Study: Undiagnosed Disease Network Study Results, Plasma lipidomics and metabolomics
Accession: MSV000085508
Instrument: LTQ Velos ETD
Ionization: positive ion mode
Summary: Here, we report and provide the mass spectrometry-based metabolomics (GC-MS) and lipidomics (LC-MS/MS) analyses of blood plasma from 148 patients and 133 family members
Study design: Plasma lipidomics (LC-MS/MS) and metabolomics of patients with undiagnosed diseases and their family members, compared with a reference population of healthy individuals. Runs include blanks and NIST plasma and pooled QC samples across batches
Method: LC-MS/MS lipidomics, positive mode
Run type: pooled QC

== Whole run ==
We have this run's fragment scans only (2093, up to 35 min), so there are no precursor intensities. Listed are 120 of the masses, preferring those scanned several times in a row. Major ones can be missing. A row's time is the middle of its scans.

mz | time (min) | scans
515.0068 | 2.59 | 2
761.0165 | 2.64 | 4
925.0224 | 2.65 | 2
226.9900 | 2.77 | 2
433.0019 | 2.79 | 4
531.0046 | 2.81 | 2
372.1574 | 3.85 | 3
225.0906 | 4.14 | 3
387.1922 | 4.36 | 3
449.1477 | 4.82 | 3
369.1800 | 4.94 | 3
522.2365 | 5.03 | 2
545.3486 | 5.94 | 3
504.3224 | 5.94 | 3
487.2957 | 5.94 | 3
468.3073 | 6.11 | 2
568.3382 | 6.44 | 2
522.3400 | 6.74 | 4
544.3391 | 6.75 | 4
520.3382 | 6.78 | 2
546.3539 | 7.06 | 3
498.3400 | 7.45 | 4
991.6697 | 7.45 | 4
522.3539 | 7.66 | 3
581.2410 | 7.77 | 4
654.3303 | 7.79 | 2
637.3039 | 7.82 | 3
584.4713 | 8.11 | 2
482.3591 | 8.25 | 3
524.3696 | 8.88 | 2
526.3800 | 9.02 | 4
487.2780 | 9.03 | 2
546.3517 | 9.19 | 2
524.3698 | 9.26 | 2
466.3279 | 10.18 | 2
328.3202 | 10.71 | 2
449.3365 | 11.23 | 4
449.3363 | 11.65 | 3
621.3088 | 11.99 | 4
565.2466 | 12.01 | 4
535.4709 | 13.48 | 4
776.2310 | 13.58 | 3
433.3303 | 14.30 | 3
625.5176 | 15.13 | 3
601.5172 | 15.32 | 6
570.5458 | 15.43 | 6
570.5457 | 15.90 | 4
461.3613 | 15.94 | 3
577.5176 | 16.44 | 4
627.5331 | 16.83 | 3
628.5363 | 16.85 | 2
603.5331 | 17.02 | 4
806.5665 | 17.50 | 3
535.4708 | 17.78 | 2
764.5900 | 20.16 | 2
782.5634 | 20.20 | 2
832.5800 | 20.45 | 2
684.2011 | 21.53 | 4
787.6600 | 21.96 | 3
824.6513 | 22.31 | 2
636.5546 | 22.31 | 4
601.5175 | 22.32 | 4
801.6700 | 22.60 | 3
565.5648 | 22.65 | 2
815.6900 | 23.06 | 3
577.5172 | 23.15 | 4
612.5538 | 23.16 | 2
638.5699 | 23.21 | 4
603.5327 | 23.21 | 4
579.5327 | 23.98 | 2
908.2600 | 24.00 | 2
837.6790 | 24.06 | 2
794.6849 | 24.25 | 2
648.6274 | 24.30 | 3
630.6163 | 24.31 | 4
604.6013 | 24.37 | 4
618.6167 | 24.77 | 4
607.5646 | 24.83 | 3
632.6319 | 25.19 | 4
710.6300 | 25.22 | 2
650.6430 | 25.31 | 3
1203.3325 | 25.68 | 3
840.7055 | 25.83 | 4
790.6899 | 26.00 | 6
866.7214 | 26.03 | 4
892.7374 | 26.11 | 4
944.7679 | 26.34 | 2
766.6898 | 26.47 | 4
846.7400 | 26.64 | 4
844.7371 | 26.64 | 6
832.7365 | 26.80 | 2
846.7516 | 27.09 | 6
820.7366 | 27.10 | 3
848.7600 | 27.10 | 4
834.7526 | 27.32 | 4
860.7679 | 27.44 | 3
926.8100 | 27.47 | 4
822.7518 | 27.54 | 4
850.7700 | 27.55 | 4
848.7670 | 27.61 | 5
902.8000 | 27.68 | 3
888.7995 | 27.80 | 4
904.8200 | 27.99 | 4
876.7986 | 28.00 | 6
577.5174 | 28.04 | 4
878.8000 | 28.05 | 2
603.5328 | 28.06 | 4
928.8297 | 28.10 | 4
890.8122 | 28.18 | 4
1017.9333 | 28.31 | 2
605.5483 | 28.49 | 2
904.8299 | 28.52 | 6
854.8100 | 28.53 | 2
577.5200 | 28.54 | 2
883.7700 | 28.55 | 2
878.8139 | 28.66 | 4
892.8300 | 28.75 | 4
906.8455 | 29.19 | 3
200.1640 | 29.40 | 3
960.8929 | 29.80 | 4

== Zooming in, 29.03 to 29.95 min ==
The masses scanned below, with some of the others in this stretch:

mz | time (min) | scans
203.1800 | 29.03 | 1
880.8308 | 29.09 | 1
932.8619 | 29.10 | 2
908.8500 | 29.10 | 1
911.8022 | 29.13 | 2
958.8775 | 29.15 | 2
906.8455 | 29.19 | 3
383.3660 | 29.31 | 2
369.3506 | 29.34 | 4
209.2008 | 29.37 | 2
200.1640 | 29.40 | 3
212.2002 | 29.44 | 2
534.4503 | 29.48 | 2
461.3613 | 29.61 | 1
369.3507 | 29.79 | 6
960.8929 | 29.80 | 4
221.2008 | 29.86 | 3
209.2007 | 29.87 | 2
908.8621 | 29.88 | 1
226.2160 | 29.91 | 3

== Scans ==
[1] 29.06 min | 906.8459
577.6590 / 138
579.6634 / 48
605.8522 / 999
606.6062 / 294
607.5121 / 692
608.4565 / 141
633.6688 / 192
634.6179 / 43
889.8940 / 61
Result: Ion formula probably C57H112NO6+.

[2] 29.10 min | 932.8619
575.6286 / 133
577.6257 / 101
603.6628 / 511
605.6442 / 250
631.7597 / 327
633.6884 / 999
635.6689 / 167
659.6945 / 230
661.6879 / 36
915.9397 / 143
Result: Composition C59H114NO6+; not identified further.

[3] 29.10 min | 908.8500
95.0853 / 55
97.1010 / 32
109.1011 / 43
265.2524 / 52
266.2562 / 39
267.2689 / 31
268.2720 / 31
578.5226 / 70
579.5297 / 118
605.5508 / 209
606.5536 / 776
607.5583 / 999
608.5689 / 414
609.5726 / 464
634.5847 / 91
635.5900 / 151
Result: Ion formula probably C57H112NO6+. What was isolated is the M+2 isotope of that ion.

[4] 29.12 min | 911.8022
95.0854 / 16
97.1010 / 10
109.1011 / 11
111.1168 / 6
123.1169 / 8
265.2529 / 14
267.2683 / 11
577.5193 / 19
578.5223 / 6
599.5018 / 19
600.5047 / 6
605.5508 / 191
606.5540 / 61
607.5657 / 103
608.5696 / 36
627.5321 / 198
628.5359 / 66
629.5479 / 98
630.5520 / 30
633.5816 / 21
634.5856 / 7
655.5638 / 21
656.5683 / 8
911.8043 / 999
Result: C57H108NaO6+; most likely C57H108O6 as [M+Na]+. No structure assigned. Estimated probability 0.87. Class: Glycerolipids.
Peak formulas, by exact mass:
  95.0854 C7H11+
  97.1010 C7H13+
  109.1011 C8H13+
  123.1169 C9H15+
  265.2529 C18H33O+
  267.2683 C18H35O+
  577.5193 C37H69O4+
  599.5018 C37H68NaO4+
  605.5508 C39H73O4+
  607.5657 C39H75O4+
  627.5321 C39H72NaO4+
  629.5479 C39H74NaO4+
  633.5816 C41H77O4+
  655.5638 C41H76NaO4+
  911.8043 precursor

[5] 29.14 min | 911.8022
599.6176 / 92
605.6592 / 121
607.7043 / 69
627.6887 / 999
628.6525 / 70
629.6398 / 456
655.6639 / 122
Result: Composition C57H108NaO6+; not identified further. This scan alone may not settle the call.

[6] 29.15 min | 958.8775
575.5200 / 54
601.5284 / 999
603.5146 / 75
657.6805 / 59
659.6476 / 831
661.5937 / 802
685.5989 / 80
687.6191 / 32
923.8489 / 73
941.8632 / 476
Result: Composition C61H116NO6+; not identified further.

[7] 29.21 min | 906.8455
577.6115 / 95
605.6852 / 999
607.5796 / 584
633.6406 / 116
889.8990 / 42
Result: Appears at about the same time as scan 4, and together they fit one molecule, C57H108O6, as [M+Na]+ there and [M+NH4]+ here. The ion is then C57H112NO6+.

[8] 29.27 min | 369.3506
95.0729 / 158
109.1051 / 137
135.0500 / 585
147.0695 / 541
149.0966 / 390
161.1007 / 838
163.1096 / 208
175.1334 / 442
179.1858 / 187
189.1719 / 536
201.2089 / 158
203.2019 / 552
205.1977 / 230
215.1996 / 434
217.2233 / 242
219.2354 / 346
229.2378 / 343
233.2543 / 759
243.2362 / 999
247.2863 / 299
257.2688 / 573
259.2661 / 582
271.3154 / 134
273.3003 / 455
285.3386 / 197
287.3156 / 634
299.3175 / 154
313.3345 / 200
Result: Composition C27H45+; not identified further. This scan alone may not settle the call. Much of the strong signal is not assigned to this ion.

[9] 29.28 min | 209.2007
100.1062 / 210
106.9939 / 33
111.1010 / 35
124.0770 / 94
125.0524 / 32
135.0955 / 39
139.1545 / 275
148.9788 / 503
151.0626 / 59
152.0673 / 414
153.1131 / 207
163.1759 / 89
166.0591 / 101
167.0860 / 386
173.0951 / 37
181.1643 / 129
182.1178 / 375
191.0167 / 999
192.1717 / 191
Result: Unknown.

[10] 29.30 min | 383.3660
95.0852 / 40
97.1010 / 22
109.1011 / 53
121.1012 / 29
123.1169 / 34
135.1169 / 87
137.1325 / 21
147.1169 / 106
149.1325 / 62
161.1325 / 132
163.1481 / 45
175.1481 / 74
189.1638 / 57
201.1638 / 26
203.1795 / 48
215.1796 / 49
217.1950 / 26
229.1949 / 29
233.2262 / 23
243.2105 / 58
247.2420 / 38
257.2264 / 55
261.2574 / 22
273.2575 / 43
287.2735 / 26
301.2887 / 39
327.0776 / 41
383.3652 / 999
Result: Composition C28H47+; not identified further. Estimated probability 1.00. Class: Steroids and steroid derivatives.
Peak formulas, by exact mass:
  95.0852 C7H11+
  97.1010 C7H13+
  109.1011 C8H13+
  121.1012 C9H13+
  123.1169 C9H15+
  135.1169 C10H15+
  137.1325 C10H17+
  147.1169 C11H15+
  149.1325 C11H17+
  161.1325 C12H17+
  163.1481 C12H19+
  175.1481 C13H19+
  189.1638 C14H21+ (C14H26 lost)
  201.1638 C15H21+ (C13H26 lost)
  203.1795 C15H23+ (C13H24 lost)
  215.1796 C16H23+ (C12H24 lost)
  217.1950 C16H25+ (C12H22 lost)
  229.1949 C17H25+ (C11H22 lost)
  233.2262 C17H29+ (C11H18 lost)
  243.2105 C18H27+ (C10H20 lost)
  247.2420 C18H31+ (C10H16 lost)
  257.2264 C19H29+ (C9H18 lost)
  261.2574 C19H33+ (C9H14 lost)
  273.2575 C20H33+ (C8H14 lost)
  287.2735 C21H35+ (C7H12 lost)
  301.2887 C22H37+ (C6H10 lost)
  383.3652 precursor

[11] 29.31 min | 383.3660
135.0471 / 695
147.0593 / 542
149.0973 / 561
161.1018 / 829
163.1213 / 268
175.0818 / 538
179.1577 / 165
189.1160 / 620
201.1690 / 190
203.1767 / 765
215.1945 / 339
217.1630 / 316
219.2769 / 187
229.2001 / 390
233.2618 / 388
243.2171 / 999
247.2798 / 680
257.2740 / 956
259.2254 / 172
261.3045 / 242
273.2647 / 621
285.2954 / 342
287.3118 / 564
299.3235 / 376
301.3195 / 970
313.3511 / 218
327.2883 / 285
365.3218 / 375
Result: Composition C28H47+; not identified further. This scan alone may not settle the call. Much of the strong signal is not assigned to this ion.

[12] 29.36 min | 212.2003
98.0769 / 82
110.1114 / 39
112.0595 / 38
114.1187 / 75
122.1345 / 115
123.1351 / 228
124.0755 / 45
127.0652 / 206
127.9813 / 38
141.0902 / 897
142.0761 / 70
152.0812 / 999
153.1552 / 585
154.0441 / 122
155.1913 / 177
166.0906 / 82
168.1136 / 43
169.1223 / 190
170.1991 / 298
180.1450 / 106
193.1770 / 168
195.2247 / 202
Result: Ion formula probably C13H26NO+. Much of the strong signal is not assigned to this ion.

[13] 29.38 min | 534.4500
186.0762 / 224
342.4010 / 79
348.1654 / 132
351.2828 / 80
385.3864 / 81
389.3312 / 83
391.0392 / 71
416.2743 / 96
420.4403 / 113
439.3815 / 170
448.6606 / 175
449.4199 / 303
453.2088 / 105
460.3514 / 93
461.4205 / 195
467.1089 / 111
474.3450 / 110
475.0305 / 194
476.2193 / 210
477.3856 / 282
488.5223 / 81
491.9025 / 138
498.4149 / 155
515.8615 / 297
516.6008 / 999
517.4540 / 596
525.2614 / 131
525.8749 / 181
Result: Ion formula probably C33H60NO4+. This scan alone may not settle the call.

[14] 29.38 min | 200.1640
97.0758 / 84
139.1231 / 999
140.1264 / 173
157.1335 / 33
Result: Ion formula probably C11H22NO2+. This scan alone may not settle the call.

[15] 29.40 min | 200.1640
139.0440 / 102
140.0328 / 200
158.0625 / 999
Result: Ion formula probably C11H22NO2+. Much of the strong signal is not assigned to this ion.

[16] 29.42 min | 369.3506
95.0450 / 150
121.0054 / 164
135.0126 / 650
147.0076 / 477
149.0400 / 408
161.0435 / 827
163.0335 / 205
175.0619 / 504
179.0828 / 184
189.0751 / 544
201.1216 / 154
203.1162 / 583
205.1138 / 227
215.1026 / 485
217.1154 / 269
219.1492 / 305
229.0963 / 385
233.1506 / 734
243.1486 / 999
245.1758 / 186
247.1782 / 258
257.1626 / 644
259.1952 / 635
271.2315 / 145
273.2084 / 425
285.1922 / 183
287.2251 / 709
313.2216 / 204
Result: Composition C27H45+; not identified further. This scan alone may not settle the call. Much of the strong signal is not assigned to this ion.

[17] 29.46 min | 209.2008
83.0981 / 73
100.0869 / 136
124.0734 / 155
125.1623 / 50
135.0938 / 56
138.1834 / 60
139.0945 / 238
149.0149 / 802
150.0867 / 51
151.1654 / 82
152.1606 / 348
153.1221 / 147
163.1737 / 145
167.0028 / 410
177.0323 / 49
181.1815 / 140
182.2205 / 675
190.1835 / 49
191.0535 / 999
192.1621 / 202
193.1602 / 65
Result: Composition C13H25N2+; not identified further. This scan alone may not settle the call. Much of the strong signal is not assigned to this ion.

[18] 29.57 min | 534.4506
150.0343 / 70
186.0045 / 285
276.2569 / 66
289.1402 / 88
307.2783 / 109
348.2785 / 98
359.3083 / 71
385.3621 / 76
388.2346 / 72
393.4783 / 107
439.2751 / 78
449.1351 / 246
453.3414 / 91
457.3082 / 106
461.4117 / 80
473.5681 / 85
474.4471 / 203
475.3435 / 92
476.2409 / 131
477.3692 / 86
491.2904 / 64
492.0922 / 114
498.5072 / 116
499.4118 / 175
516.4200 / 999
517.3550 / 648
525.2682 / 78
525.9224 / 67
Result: Ion formula probably C33H60NO4+.

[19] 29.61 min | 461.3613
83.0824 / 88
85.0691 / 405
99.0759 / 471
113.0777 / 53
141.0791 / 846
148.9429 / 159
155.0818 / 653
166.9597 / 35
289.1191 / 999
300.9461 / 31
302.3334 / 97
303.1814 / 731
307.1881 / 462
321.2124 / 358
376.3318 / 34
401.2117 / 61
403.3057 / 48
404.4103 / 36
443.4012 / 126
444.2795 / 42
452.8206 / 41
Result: Ion formula probably C29H49O4+. This ion alone may not settle the call. Much of the strong signal is not assigned to this ion.

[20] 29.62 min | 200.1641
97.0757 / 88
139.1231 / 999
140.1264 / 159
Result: Ion formula probably C11H22NO2+. This scan alone may not settle the call.

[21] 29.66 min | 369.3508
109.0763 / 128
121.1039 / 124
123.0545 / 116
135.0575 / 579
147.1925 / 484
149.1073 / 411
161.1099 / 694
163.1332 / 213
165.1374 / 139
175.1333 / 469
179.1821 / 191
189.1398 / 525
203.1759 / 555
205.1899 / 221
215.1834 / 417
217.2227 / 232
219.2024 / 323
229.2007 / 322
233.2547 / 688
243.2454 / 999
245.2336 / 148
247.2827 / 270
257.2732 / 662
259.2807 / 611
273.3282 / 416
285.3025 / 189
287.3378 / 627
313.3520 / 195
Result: Composition C27H45+; not identified further. This scan alone may not settle the call. Much of the strong signal is not assigned to this ion.

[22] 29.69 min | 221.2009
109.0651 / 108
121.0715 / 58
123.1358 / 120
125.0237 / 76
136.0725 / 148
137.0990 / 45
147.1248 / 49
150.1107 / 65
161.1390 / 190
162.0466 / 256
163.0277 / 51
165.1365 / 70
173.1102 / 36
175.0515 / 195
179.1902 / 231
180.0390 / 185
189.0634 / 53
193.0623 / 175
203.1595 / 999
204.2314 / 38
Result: Losses from the precursor: C2H2O to 179.1902.

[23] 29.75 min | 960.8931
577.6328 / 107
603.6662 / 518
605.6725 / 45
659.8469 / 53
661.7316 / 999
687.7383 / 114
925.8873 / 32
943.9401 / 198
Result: Ion formula probably C61H118NO6+.

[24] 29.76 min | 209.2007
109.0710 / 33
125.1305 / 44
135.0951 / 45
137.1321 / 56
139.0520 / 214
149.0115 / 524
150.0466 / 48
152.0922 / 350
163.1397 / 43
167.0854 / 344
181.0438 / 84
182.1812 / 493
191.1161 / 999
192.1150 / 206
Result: Composition C13H25N2+; not identified further. This scan alone may not settle the call. Much of the strong signal is not assigned to this ion.

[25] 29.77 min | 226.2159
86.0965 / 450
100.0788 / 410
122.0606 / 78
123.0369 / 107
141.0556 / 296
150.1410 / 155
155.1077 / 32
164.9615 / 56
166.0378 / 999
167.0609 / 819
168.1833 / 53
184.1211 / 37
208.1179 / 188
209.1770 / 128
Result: Low-mass fragments fit 86.0965 C5H12N+.

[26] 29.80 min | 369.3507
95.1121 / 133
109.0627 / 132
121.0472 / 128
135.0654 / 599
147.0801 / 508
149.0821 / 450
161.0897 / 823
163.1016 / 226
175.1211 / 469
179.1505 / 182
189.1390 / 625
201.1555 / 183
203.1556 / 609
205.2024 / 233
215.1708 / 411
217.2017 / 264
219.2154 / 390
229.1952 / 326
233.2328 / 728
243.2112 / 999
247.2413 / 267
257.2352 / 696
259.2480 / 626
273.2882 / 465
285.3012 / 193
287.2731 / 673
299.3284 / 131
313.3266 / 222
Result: Ion formula probably C27H45+. Much of the strong signal is not assigned to this ion.

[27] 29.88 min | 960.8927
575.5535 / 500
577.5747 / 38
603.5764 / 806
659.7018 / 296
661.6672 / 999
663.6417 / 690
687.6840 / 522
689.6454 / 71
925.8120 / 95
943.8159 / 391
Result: Composition C61H118NO6+; not identified further. This scan alone may not settle the call.

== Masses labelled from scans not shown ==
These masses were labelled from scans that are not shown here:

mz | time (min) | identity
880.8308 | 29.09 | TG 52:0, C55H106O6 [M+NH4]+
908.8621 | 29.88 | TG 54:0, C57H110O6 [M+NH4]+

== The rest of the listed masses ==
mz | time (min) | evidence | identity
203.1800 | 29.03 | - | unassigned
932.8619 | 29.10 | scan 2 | probably C59H114NO6+
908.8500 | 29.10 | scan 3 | perhaps an isotope peak of C57H112NO6+
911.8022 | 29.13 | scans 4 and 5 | probably C57H108O6 [M+Na]+
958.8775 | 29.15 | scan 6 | probably C61H116NO6+
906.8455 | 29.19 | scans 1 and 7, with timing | probably [M+NH4]+ of the molecule that gives 911.8022 (C57H108O6)
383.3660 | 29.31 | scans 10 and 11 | C28H47+
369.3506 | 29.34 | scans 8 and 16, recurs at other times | probably C27H45+ (the spectrum may be mixed) (perhaps background, or a peak's tail)
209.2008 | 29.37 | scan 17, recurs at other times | probably C13H25N2+ (the spectrum may be mixed) (perhaps background, or a peak's tail)
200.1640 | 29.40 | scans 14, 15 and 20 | tentatively C11H22NO2+
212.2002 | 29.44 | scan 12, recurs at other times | tentatively C13H26NO+ (the spectrum may be mixed) (perhaps background, or a peak's tail)
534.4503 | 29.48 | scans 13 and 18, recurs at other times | tentatively C33H60NO4+ (perhaps background, or a peak's tail)
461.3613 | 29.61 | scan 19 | tentatively C29H49O4+ (the spectrum may be mixed)
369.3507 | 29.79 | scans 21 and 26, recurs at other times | probably C27H45+ (the spectrum may be mixed) (perhaps background, or a peak's tail)
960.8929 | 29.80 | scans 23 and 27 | tentatively C61H118NO6+
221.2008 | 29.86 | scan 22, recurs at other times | unassigned (perhaps background, or a peak's tail)
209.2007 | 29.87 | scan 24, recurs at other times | probably C13H25N2+ (the spectrum may be mixed) (perhaps background, or a peak's tail)
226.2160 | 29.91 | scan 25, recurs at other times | unassigned (perhaps background, or a peak's tail)

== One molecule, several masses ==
- At 29.13 min, 2 masses probably come from one molecule, C57H108O6: 911.8022 [M+Na]+ and 906.8455 [M+NH4]+.